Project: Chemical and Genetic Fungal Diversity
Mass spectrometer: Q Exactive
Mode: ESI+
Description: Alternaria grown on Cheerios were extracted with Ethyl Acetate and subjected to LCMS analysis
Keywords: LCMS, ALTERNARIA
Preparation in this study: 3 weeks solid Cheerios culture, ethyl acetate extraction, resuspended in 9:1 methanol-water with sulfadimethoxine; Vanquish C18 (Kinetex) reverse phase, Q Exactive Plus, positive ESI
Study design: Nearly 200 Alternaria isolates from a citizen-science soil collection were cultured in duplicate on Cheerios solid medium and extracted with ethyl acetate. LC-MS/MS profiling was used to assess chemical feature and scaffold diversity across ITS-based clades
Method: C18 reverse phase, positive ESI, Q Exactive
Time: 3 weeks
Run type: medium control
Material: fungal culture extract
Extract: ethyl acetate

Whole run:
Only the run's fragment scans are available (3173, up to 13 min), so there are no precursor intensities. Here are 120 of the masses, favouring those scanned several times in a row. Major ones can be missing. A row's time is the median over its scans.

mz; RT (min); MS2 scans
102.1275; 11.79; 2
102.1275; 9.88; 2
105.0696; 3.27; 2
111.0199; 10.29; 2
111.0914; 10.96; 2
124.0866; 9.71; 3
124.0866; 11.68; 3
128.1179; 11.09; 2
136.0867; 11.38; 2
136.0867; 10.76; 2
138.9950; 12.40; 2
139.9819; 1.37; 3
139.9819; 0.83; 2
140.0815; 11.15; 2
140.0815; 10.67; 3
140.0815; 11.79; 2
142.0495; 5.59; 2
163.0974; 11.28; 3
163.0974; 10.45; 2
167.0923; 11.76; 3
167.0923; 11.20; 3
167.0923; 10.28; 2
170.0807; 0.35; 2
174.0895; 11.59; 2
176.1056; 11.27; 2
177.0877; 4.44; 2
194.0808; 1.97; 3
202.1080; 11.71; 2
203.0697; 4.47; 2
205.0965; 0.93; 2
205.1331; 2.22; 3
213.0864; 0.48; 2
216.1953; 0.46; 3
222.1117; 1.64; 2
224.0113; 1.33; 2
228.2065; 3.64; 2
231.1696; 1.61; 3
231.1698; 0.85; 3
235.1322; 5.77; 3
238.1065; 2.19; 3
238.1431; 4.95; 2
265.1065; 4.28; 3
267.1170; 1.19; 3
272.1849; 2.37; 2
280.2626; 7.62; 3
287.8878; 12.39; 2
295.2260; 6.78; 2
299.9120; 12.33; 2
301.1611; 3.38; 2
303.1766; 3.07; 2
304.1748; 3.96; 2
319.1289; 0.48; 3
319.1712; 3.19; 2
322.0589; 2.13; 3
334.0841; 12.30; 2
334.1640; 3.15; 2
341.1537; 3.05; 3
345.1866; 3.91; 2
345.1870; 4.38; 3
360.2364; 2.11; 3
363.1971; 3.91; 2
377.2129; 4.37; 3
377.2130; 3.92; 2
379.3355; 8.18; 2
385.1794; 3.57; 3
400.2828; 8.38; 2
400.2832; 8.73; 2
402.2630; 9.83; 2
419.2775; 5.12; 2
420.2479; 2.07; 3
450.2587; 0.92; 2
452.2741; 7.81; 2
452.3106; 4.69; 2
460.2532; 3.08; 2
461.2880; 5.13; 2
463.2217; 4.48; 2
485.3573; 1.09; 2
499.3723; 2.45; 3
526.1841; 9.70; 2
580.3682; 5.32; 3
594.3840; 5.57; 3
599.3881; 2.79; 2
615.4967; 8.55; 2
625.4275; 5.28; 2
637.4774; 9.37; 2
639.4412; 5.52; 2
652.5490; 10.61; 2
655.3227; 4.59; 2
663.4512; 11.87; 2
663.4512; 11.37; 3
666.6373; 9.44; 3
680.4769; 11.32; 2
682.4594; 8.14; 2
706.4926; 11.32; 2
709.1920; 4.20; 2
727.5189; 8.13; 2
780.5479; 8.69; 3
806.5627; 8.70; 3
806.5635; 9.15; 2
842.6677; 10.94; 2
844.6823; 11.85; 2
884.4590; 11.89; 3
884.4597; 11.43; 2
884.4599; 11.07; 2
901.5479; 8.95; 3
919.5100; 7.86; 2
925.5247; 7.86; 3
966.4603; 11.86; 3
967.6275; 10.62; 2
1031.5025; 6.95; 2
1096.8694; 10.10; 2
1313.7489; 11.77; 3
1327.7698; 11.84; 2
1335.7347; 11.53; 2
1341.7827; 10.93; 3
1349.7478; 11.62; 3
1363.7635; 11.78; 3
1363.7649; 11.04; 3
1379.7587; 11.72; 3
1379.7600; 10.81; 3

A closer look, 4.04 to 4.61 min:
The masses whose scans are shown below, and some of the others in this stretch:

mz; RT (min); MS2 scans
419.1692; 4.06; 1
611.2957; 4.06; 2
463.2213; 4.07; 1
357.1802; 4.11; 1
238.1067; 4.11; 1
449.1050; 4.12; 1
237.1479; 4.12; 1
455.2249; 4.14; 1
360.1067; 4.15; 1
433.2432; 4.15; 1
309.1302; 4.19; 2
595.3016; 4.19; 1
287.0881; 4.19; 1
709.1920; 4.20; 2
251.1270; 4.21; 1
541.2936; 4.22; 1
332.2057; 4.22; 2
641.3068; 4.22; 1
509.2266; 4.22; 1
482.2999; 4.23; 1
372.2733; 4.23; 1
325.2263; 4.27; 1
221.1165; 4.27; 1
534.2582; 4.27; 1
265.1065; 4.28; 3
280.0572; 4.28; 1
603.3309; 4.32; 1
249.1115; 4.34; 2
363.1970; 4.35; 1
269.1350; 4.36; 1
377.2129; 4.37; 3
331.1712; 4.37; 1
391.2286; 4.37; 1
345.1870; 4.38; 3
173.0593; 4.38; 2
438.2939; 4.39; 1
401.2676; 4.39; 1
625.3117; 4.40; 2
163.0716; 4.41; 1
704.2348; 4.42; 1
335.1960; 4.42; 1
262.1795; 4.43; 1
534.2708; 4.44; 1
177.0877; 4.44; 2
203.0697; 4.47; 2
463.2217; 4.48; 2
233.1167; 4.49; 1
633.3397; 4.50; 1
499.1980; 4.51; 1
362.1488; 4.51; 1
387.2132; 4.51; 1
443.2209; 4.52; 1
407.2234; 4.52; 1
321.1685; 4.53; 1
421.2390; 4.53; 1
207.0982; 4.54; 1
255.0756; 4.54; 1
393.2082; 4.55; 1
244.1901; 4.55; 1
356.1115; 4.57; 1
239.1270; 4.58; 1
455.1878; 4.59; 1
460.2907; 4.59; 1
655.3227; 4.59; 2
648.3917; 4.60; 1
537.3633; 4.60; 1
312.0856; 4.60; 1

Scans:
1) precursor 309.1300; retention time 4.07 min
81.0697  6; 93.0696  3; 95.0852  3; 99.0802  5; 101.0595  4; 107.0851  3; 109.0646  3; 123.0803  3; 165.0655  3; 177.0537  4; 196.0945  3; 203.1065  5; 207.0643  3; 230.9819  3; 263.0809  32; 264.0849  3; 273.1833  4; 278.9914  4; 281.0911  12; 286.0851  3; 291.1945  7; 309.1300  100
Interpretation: Best ion formula, uncertain: C14H22NaO6+. This ion alone may not settle the call.

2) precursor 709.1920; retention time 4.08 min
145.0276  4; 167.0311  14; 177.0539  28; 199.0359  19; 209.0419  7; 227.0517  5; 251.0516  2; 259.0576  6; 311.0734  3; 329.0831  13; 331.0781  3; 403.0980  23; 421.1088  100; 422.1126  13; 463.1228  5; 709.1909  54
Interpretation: Ion C30H38NaO18+, likely [M+Na]+ of C30H38O18; structure open. Class: Carboxylic acids and derivatives.
Possible structures for C30H38O18 [M+Na]+ (probability):
- COc1cc(C=CC(=O)OCC2OC(COC(C)=O)(OC3OC(COC(C)=O)C(OC(C)=O)C(OC(C)=O)C3O)C(O)C2O)ccc1O (in silico) 15%
- COc1cc(C=CC(=O)OC2C(O)C(CO)OC2(COC(C)=O)OC2OC(COC(C)=O)C(O)C(OC(C)=O)C2OC(C)=O)ccc1O 5%
- COc1cc(C=CC(=O)OCC2OC(COC(C)=O)(OC3OC(COC(C)=O)C(OC(C)=O)C(O)C3OC(C)=O)C(O)C2O)ccc1O 5%
- something else 75%
Peak assignments:
- 167.0311: C6H8NaO4+
- 177.0539: C10H9O3+
- 199.0359: C10H8NaO3+
- 209.0419: C8H10NaO5+
- 227.0517: C8H12NaO6+
- 259.0576: C12H12NaO5+
- 329.0831: C12H18NaO9+
- 403.0980: C18H20NaO9+
- 421.1088: C18H22NaO10+
- 463.1228: C22H23O11+
- 709.1909: precursor

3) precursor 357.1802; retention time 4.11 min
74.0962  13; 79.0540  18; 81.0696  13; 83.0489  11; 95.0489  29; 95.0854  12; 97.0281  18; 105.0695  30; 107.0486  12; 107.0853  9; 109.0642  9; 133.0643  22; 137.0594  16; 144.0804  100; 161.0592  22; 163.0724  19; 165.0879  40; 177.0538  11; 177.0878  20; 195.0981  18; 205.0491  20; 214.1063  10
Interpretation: Best ion formula, uncertain: C20H25N2O4+. A better scan would help confirm this.
Peak assignments:
- 74.0962: C4H12N+
- 79.0540: C6H7+
- 81.0696: C6H9+
- 83.0489: C5H7O+
- 95.0489: C6H7O+
- 95.0854: C7H11+
- 97.0281: C5H5O2+
- 105.0695: C8H9+
- 107.0486: C7H7O+
- 107.0853: C8H11+
- 109.0642: C7H9O+
- 133.0643: C9H9O+
- 137.0594: C8H9O2+
- 144.0804: C10H10N+
- 161.0592: C10H9O2+
- 177.0538: C10H9O3+
- 205.0491: C11H9O4+
- 214.1063: C10H16NO4+

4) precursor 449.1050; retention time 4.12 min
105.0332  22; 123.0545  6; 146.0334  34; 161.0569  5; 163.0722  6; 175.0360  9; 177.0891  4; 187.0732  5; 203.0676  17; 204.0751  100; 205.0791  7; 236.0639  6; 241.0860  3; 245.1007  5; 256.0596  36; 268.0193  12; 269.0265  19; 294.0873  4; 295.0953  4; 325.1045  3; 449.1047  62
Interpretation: Best ion formula, uncertain: C20H26NaO6S2+.
Peak assignments:
- 105.0332: C7H5O+
- 146.0334: C7H7NaO2+•
- 161.0569: C8H10NaO2+
- 163.0722: C8H12NaO2+
- 175.0360: C8H8NaO3+
- 187.0732: C10H12NaO2+
- 203.0676: C10H12NaO3+
- 204.0751: C10H13NaO3+•
- 268.0193: C10H13NaO3S2+•
- 269.0265: C10H14NaO3S2+
- 295.0953: C18H15O4+
- 449.1047: precursor

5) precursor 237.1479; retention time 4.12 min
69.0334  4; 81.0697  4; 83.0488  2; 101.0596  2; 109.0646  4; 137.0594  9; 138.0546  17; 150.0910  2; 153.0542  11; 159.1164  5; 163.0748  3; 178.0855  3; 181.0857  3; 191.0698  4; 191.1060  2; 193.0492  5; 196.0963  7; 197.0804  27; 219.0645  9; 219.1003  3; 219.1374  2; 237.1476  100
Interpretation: Best ion formula, uncertain: C14H21O3+.

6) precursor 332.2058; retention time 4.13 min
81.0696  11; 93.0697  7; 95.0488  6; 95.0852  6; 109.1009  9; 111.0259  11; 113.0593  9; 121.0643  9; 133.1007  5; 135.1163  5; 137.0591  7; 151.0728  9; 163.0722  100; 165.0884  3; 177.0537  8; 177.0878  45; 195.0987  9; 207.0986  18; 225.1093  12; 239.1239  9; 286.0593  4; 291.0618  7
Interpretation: Best ion formula, uncertain: C16H30NO6+. A better scan would help confirm this. Much of the strong signal is not assigned to this ion.

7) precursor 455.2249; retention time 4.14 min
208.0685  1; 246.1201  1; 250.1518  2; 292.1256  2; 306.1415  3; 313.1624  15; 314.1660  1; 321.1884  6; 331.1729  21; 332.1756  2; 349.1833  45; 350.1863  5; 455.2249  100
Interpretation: [M+Na]+ of C22H32N4O5; a weak lead is CC(C)CC1NC(=O)C(C)N(C)C(=O)CNC(=O)C(C(O)c2ccccc2)N(C)C1=O or something close to it.
Peak assignments:
- 250.1518: C11H21N3NaO2+
- 306.1415: C13H21N3NaO4+
- 313.1624: C15H22N4NaO2+
- 321.1884: C14H26N4NaO3+
- 331.1729: C15H24N4NaO3+
- 349.1833: C15H26N4NaO4+
- 455.2249: precursor

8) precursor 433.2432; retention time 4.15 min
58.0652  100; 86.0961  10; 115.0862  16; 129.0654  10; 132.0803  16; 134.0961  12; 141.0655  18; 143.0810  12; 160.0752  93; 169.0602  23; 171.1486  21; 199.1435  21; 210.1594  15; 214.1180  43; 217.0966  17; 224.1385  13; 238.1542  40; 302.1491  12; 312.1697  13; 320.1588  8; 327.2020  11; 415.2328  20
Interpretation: Appears at about the same time as scan 7, and the two masses fit one molecule, C22H32N4O5, as [M+Na]+ there and [M+H]+ here. [M+H]+ of C22H32N4O5; a weak lead is CC(C)CC1NC(=O)C(C)N(C)C(=O)CNC(=O)C(C(O)c2ccccc2)N(C)C1=O or something close to it. Class: Carboxylic acids and derivatives.
Peak assignments:
- 58.0652: C3H8N+
- 86.0961: C5H12N+
- 115.0862: C5H11N2O+
- 129.0654: C5H9N2O2+
- 132.0803: C9H10N+
- 134.0961: C9H12N+
- 141.0655: C6H9N2O2+
- 143.0810: C6H11N2O2+
- 160.0752: C10H10NO+
- 169.0602: C7H9N2O3+
- 171.1486: C9H19N2O+
- 199.1435: C10H19N2O2+
- 210.1594: C11H20N3O+
- 214.1180: C9H16N3O3+
- 217.0966: C12H13N2O2+
- 224.1385: C11H18N3O2+
- 238.1542: C12H20N3O2+
- 302.1491: C16H20N3O3+
- 312.1697: C18H22N3O2+
- 320.1588: C16H22N3O4+
- 327.2020: C15H27N4O4+
- 415.2328: C22H31N4O4+ (H2O lost)

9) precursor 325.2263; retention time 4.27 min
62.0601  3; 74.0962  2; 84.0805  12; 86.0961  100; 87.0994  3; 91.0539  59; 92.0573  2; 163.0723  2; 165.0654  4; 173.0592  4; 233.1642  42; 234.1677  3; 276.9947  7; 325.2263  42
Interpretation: Putatively Denatonium (C21H29N2O, [M]+): CC[N+](CC)(CC(=O)Nc1c(C)cccc1C)Cc1ccccc1. Compound class: Carboxylic acids and derivatives.
Peak assignments:
- 84.0805: C5H10N+
- 86.0961: C5H12N+
- 91.0539: C7H7+ benzyl/tropylium
- 233.1642: C14H21N2O+ (C7H8 lost)
- 325.2263: precursor

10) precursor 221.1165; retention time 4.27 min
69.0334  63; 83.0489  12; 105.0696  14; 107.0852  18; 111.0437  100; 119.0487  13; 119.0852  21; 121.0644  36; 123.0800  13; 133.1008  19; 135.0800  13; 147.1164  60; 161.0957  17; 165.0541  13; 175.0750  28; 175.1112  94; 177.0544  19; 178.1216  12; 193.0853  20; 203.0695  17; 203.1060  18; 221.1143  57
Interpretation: Composition C13H17O3+; not identified further.
Peak assignments:
- 69.0334: C4H5O+
- 83.0489: C5H7O+
- 105.0696: C8H9+
- 107.0852: C8H11+
- 111.0437: C6H7O2+
- 119.0487: C8H7O+
- 119.0852: C9H11+
- 121.0644: C8H9O+
- 123.0800: C8H11O+ (C5H6O2 lost)
- 133.1008: C10H13+ (C3H4O3 lost)
- 135.0800: C9H11O+ (C4H6O2 lost)
- 147.1164: C11H15+ (C2H2O3 lost)
- 161.0957: C11H13O+ (C2H4O2 lost)
- 165.0541: C9H9O3+ (C4H8 lost)
- 175.0750: C11H11O2+ (C2H6O lost)
- 175.1112: C12H15O+ (CH2O2 lost)
- 177.0544: C10H9O3+ (C3H8 lost)
- 193.0853: C11H13O3+ (C2H4 lost)
- 203.1060: C13H15O2+ (H2O lost)
- 221.1143: precursor

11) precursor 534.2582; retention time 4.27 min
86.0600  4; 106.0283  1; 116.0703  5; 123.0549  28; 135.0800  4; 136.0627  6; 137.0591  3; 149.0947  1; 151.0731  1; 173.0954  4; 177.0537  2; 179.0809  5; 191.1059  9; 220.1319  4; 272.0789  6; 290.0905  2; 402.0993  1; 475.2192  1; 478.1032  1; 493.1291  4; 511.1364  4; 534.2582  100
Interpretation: Small ions: 135.0800 C9H11O+, 123.0549 C6H7N2O+, 116.0703 C5H10NO2+, 86.0600 C4H8NO+. Tentative formulas, best first: C30H36N3O6+ 0.37.

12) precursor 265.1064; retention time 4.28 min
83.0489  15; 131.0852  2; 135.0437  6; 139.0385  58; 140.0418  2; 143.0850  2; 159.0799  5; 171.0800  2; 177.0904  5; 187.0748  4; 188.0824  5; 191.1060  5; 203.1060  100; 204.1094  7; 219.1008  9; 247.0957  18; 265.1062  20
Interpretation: Composition C14H17O5+; not identified further.
Peak assignments:
- 83.0489: C5H7O+
- 135.0437: C8H7O2+
- 139.0385: C7H7O3+
- 159.0799: C11H11O+
- 177.0904: C11H13O2+ (C3H4O3 lost)
- 191.1060: C12H15O2+ (C2H2O3 lost)
- 203.1060: C13H15O2+ (CH2O3 lost)
- 219.1008: C13H15O3+ (CH2O2 lost)
- 247.0957: C14H15O4+ (H2O lost)
- 265.1062: precursor

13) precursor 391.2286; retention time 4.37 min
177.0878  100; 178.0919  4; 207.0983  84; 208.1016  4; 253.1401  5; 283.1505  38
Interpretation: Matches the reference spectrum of Hexa(methoxymethyl)melamine. Formula C15H30N6O6, ion [M+H]+, structure COCN(COC)c1nc(N(COC)COC)nc(N(COC)COC)n1. Belongs to Organic nitrogen compounds > Organonitrogen compounds.
Peak assignments:
- 177.0878: C7H9N6+
- 207.0983: C8H11N6O+

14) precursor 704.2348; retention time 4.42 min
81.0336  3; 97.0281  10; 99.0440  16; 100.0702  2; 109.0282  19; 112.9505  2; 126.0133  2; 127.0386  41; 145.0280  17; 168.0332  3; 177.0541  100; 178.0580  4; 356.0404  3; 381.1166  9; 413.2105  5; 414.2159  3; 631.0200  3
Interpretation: Ion C30H42NO18+, likely [M+NH4]+ of C30H38O18; structure open. Class: Carboxylic acids and derivatives.
Possible structures for C30H38O18 [M+NH4]+ (probability):
- COc1cc(C=CC(=O)OCC2OC(COC(C)=O)(OC3OC(COC(C)=O)C(OC(C)=O)C(O)C3OC(C)=O)C(O)C2O)ccc1O 8%
- COc1cc(C=CC(=O)OC2C(O)C(CO)OC2(COC(C)=O)OC2OC(COC(C)=O)C(O)C(OC(C)=O)C2OC(C)=O)ccc1O 6%
- COc1cc(C=CC(=O)OC2C(O)C(CO)OC2(COC(C)=O)OC2OC(COC(C)=O)C(OC(C)=O)C(OC(C)=O)C2O)ccc1O (in silico) 4%
- something else 82%
Peak assignments:
- 97.0281: C5H5O2+
- 99.0440: C5H7O2+
- 109.0282: C6H5O2+
- 127.0386: C6H7O3+
- 145.0280: C9H5O2+
- 177.0541: C10H9O3+
- 381.1166: C18H21O9+
- 413.2105: C28H29O3+

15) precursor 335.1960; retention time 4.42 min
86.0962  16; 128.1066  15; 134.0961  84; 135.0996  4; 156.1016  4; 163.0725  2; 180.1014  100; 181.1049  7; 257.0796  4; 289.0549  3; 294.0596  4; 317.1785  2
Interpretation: Ion C18H27N2O4+, likely [M+H]+ of C18H26N2O4; structure open. Class: Carboxylic acids and derivatives.
Possible structures for C18H26N2O4 [M+H]+ (probability):
- Simplicilliumtide H, CCC(C)C(NC(C)=O)C(=O)N(C)C(Cc1ccccc1)C(=O)O 24%
- CC(=O)NC(CC(C)C)C(=O)N(C)C(Cc1ccccc1)C(=O)O (in silico) 6%
- something else 70%
Peak assignments:
- 86.0962: C5H12N+
- 128.1066: C7H14NO+
- 134.0961: C9H12N+
- 180.1014: C10H14NO2+

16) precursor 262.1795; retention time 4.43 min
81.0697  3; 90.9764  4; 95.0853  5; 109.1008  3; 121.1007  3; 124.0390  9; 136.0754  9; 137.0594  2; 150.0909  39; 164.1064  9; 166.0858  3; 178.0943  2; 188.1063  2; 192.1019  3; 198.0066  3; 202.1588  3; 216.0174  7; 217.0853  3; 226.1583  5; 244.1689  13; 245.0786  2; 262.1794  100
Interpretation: Composition C16H24NO2+; not identified further.
Peak assignments:
- 81.0697: C6H9+
- 95.0853: C7H11+
- 109.1008: C8H13+
- 121.1007: C9H13+
- 124.0390: C6H6NO2+
- 136.0754: C8H10NO+
- 137.0594: C8H9O2+
- 150.0909: C9H12NO+
- 164.1064: C10H14NO+ (C6H10O lost)
- 166.0858: C9H12NO2+ (C7H12 lost)
- 188.1063: C12H14NO+ (C4H10O lost)
- 192.1019: C11H14NO2+ (C5H10 lost)
- 202.1588: C14H20N+ (C2H4O2 lost)
- 226.1583: C16H20N+ (2 H2O lost)
- 244.1689: C16H22NO+ (H2O lost)
- 262.1794: precursor

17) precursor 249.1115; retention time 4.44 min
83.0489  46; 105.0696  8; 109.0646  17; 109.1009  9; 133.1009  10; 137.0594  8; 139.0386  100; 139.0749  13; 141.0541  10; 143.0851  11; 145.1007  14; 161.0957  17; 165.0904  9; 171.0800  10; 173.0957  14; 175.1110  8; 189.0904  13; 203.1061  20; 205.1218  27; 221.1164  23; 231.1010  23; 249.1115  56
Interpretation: Composition C14H17O4+; not identified further.
Peak assignments:
- 83.0489: C5H7O+
- 105.0696: C8H9+
- 109.0646: C7H9O+
- 109.1009: C8H13+
- 133.1009: C10H13+
- 137.0594: C8H9O2+
- 139.0386: C7H7O3+
- 139.0749: C8H11O2+
- 141.0541: C7H9O3+
- 143.0851: C11H11+
- 145.1007: C11H13+
- 161.0957: C11H13O+ (C3H4O3 lost)
- 165.0904: C10H13O2+ (C4H4O2 lost)
- 171.0800: C12H11O+ (C2H6O3 lost)
- 173.0957: C12H13O+ (C2H4O3 lost)
- 175.1110: C12H15O+ (C2H2O3 lost)
- 189.0904: C12H13O2+ (C2H4O2 lost)
- 203.1061: C13H15O2+ (CH2O2 lost)
- 205.1218: C13H17O2+ (CO2 lost)
- 221.1164: C13H17O3+ (CO lost)
- 231.1010: C14H15O3+ (H2O lost)
- 249.1115: precursor

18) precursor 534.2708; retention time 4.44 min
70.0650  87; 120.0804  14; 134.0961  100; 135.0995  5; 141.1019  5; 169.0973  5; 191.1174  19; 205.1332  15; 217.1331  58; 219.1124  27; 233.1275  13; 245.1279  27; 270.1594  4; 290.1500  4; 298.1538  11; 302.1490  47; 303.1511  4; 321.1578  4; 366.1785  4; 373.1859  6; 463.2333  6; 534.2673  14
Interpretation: Ion C29H36N5O5+, likely [M+H]+ of C29H35N5O5; structure open. Class: Carboxylic acids and derivatives.
Possible structures for C29H35N5O5 [M+H]+ (probability):
- CC1NC(=O)C(Cc2ccccc2)N(C)C(=O)CNC(=O)C(Cc2ccccc2)NC(=O)C2CCCN2C1=O (in silico) 20%
- something else 80%
Peak assignments:
- 70.0650: C4H8N+
- 120.0804: C8H10N+
- 134.0961: C9H12N+
- 141.1019: C7H13N2O+
- 169.0973: C8H13N2O2+
- 191.1174: C11H15N2O+
- 205.1332: C12H17N2O+
- 217.1331: C13H17N2O+
- 219.1124: C12H15N2O2+
- 233.1275: C13H17N2O2+
- 245.1279: C14H17N2O2+
- 270.1594: C16H20N3O+
- 290.1500: C15H20N3O3+
- 298.1538: C17H20N3O2+
- 302.1490: C16H20N3O3+
- 373.1859: C19H25N4O4+
- 463.2333: C26H31N4O4+ (C3H5NO lost)
- 534.2673: precursor

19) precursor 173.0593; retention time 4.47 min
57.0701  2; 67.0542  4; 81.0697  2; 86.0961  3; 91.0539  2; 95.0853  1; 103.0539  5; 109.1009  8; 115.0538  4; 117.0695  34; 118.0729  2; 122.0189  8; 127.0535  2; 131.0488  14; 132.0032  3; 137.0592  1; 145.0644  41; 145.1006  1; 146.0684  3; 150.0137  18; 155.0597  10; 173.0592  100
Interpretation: Composition C11H9O2+; not identified further.
Peak assignments:
- 103.0539: C8H7+ (C3H2O2 lost)
- 115.0538: C9H7+ (C2H2O2 lost)
- 117.0695: C9H9+ (C2O2 lost)
- 131.0488: C9H7O+ (C2H2O lost)
- 145.0644: C10H9O+ (CO lost)
- 173.0592: precursor

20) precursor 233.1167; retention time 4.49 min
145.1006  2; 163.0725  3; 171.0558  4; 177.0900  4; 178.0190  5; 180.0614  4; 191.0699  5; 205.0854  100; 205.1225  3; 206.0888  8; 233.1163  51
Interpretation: Composition C14H17O3+; not identified further. Possibly formed in the source.
Peak assignments:
- 177.0900: C11H13O2+ (C3H4O lost)
- 191.0699: C11H11O3+ (C3H6 lost)
- 205.0854: C12H13O3+ (C2H4 lost)
- 233.1163: precursor

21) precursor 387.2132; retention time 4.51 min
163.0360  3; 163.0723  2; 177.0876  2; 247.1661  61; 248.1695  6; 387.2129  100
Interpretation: Ion C21H32NaO5+, likely [M+Na]+ of C21H32O5; structure open.
Possible structures for C21H32O5 [M+Na]+ (probability):
- Talarolutin B, CC1CC(=O)C2=C(O1)OC1(C)CCC3C(C)(C)C(O)CC(O)C3(C)C1C2 22%
- Tricycloalternarene 6a, CC(CCC(O)C(C)(C)O)C1=CCC2(C)OC3=C(CC12)C(=O)CCC3O 11%
- Tricycloalternarene E, CC(CO)CCCC(C)C1=CCC2(C)OC3=C(CC12O)C(=O)C(O)CC3 11%
- Tricycloalternarene 6b, CC(CCC(O)C(C)(C)O)C1=CCC2(C)OC3=C(CC12)C(=O)C(O)CC3 8%
- something else 48%
Peak assignments:
- 163.0360: C7H8NaO3+
- 247.1661: C14H24NaO2+
- 387.2129: precursor

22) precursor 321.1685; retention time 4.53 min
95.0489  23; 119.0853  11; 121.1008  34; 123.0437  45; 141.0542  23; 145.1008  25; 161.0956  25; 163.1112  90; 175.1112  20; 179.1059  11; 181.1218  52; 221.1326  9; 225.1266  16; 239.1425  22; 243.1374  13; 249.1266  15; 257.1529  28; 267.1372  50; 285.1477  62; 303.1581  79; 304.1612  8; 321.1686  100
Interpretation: Ion C18H25O5+, likely [M+H]+ of C18H24O5; structure open.
Possible structures for C18H24O5 [M+H]+ (probability):
- CC12CCC3C(CCC4(O)C(O)C(=O)C=CC34O)C1CCC2=O 4%
- Tricycloalternarene L, CC(CCC(=O)O)C1=CCC2(C)OC3=C(CC12)C(=O)CCC3O 3%
- Tricycloalternarene a, CC(CCC(=O)O)C1=CCC2(C)OC3=C(CC12)C(=O)C(O)CC3 3%
- something else 90%
Peak assignments:
- 95.0489: C6H7O+
- 119.0853: C9H11+
- 121.1008: C9H13+
- 123.0437: C7H7O2+
- 141.0542: C7H9O3+
- 145.1008: C11H13+
- 161.0956: C11H13O+
- 163.1112: C11H15O+
- 175.1112: C12H15O+
- 179.1059: C11H15O2+
- 181.1218: C11H17O2+
- 221.1326: C17H17+
- 225.1266: C16H17O+
- 239.1425: C17H19O+
- 243.1374: C16H19O2+ (C2H6O3 lost)
- 249.1266: C18H17O+
- 257.1529: C17H21O2+ (CH2O2 + H2O lost)
- 267.1372: C18H19O2+ (3 H2O lost)
- 285.1477: C18H21O3+ (2 H2O lost)
- 303.1581: C18H23O4+ (H2O lost)
- 321.1686: precursor

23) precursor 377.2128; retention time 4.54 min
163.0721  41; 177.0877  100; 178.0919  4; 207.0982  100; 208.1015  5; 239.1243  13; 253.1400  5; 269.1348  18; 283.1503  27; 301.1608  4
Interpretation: [M+H]+ of C14H28N6O6; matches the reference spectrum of COCN(CO)c1nc(N(COC)COC)nc(N(COC)COC)n1.
Peak assignments:
- 163.0721: C6H7N6+
- 177.0877: C7H9N6+
- 207.0982: C8H11N6O+
- 283.1503: C11H19N6O3+
- 301.1608: C11H21N6O4+ (C3H8O2 lost)

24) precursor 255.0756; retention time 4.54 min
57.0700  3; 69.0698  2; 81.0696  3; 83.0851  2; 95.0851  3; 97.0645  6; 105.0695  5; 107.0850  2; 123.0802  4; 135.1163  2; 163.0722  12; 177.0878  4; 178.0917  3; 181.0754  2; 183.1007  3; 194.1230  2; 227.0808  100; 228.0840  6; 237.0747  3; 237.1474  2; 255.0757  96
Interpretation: Ion C14H11N2O3+, likely [M+H]+ of C14H10N2O3; structure open.
Possible structures for C14H10N2O3 [M+H]+ (probability):
- 9H-Pyrido(3,4-b)indole-3-carboxylic acid, 1-acetyl-, CC(=O)c1nc(C(=O)O)cc2c1[nH]c1ccccc12 28%
- 5-methyl-4-oxo-1H-1,10-phenanthroline-2-carboxylic acid, Cc1cc2cccnc2c2[nH]c(C(=O)O)cc(=O)c12 4%
- something else 68%
Peak assignments:
- 227.0808: C13H11N2O2+ (CO lost)
- 255.0757: precursor

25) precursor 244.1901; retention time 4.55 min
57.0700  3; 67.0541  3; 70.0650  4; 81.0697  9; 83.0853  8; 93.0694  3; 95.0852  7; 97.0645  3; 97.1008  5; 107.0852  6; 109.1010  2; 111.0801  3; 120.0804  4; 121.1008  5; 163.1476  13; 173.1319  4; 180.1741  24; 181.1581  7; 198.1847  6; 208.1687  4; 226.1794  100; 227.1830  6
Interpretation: Ion C13H26NO3+, likely [M+H]+ of C13H25NO3; structure open. Class: Fatty Acyls.
Possible structures for C13H25NO3 [M+H]+ (probability):
- 13-amino-13-oxotridecanoic acid, NC(=O)CCCCCCCCCCCC(=O)O (in silico) 21%
- something else 79%
Peak assignments:
- 70.0650: C4H8N+
- 81.0697: C6H9+
- 83.0853: C6H11+
- 95.0852: C7H11+
- 97.1008: C7H13+
- 107.0852: C8H11+
- 120.0804: C8H10N+
- 121.1008: C9H13+
- 163.1476: C12H19+
- 173.1319: C13H17+
- 180.1741: C12H22N+ (CH2O2 + H2O lost)
- 181.1581: C12H21O+ (CH5NO2 lost)
- 198.1847: C12H24NO+ (CH2O2 lost)
- 208.1687: C13H22NO+ (2 H2O lost)
- 226.1794: C13H24NO2+ (H2O lost)

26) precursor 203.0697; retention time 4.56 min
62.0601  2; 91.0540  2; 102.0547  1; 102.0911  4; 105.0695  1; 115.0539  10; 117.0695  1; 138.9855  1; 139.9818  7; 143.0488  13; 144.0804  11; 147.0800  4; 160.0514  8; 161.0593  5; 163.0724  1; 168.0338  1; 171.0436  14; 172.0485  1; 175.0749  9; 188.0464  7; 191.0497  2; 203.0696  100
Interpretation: Composition C12H11O3+; not identified further.
Peak assignments:
- 91.0540: C7H7+
- 105.0695: C8H9+ (C4H2O3 lost)
- 115.0539: C9H7+ (C3H4O3 lost)
- 117.0695: C9H9+ (C3H2O3 lost)
- 143.0488: C10H7O+ (C2H4O2 lost)
- 147.0800: C10H11O+ (C2O2 lost)
- 160.0514: C10H8O2+•
- 161.0593: C10H9O2+ (C2H2O lost)
- 171.0436: C11H7O2+ (CH4O lost)
- 175.0749: C11H11O2+ (CO lost)
- 188.0464: C11H8O3+•
- 203.0696: precursor

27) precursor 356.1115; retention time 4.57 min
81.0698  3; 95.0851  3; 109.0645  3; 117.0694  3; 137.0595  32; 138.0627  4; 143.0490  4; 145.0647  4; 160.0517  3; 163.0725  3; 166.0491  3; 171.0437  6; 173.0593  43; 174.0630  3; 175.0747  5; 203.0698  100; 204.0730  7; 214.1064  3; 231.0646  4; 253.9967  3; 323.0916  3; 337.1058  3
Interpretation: Composition C19H18NO6+; not identified further.
Peak assignments:
- 137.0595: C8H9O2+
- 171.0437: C11H7O2+
- 173.0593: C11H9O2+
- 175.0747: C11H11O2+
- 203.0698: C12H11O3+

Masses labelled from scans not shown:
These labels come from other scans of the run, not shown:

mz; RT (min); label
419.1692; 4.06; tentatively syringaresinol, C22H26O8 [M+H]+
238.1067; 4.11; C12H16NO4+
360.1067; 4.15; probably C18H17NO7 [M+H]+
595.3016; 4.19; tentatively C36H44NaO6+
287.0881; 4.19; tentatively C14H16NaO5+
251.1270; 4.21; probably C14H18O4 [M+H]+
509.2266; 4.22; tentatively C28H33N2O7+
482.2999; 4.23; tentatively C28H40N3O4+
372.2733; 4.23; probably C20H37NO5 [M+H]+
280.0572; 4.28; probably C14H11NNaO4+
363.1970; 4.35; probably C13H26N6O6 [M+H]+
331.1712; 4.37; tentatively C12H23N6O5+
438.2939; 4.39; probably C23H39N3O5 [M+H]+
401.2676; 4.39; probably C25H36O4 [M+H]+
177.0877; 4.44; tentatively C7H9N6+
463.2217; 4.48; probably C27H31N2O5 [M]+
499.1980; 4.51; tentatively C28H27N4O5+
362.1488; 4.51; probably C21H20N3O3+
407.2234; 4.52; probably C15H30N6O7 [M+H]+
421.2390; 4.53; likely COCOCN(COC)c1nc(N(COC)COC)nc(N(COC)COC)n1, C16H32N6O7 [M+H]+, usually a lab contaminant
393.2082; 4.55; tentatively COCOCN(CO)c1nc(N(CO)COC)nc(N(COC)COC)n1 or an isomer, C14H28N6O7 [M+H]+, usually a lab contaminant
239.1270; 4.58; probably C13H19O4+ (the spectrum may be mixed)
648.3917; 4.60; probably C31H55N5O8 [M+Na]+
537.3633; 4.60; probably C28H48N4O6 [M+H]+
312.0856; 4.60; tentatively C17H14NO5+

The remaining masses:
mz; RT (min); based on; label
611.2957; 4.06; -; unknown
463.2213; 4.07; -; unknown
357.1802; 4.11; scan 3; tentatively C20H25N2O4+
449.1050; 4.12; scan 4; tentatively C20H26NaO6S2+
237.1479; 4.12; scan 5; tentatively C14H21O3+
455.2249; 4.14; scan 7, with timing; probably [M+Na]+ of the molecule that gives 433.2432 (C22H32N4O5)
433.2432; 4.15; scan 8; tentatively CC(C)CC1NC(=O)C(C)N(C)C(=O)CNC(=O)C(C(O)c2ccccc2)N(C)C1=O or an isomer, C22H32N4O5 [M+H]+
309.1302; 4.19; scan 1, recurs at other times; tentatively C14H22NaO6+ (perhaps background, or a peak's tail)
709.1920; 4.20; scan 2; probably C30H38O18 [M+Na]+
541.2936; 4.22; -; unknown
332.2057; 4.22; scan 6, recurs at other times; tentatively C16H30NO6+ (the spectrum may be mixed) (perhaps background, or a peak's tail)
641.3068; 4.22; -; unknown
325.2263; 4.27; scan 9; putatively Denatonium, C21H29N2O [M]+, usually a lab contaminant
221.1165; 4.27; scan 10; C13H17O3+
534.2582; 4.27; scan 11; unknown
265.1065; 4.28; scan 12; C14H17O5+
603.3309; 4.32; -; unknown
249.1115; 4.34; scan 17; C14H17O4+
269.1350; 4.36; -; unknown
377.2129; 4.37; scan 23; putatively COCN(CO)c1nc(N(COC)COC)nc(N(COC)COC)n1, C14H28N6O6 [M+H]+, usually a lab contaminant
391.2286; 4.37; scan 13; putatively Hexa(methoxymethyl)melamine, C15H30N6O6 [M+H]+, usually a lab contaminant
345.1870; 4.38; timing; probably [M+H-H2O]+ of the molecule that gives 363.1970 (C13H26N6O6)
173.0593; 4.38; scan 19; C11H9O2+
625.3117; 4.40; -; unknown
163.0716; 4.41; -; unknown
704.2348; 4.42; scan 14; probably C30H38O18 [M+NH4]+
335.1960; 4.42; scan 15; probably C18H26N2O4 [M+H]+
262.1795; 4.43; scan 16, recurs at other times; C16H24NO2+ (perhaps background, or a peak's tail)
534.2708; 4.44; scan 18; probably C29H35N5O5 [M+H]+
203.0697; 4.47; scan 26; C12H11O3+
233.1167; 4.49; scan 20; C14H17O3+
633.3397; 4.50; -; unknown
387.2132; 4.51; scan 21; probably C21H32O5 [M+Na]+
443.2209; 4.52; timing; probably [M+Na]+ of the molecule that gives 421.2390 (likely COCOCN(COC)c1nc(N(COC)COC)nc(N(COC)COC)n1), usually a lab contaminant
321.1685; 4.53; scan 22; probably C18H24O5 [M+H]+
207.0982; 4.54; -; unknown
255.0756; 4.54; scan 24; probably C14H10N2O3 [M+H]+
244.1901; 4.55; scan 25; probably C13H25NO3 [M+H]+
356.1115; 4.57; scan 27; C19H18NO6+
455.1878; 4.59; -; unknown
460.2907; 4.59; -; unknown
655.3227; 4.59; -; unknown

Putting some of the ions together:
- At 4.15 min, 2 masses probably come from one molecule, tentatively CC(C)CC1NC(=O)C(C)N(C)C(=O)CNC(=O)C(C(O)c2ccccc2)N(C)C1=O or an isomer (C22H32N4O5): 433.2432 [M+H]+ and 455.2249 [M+Na]+.
- At 4.35 min, 2 masses probably come from one molecule, C13H26N6O6: 363.1970 [M+H]+ and 345.1870 [M+H-H2O]+.
- At 4.53 min, 2 masses probably come from one molecule, likely COCOCN(COC)c1nc(N(COC)COC)nc(N(COC)COC)n1 (C16H32N6O7), usually a lab contaminant: 421.2390 [M+H]+ and 443.2209 [M+Na]+.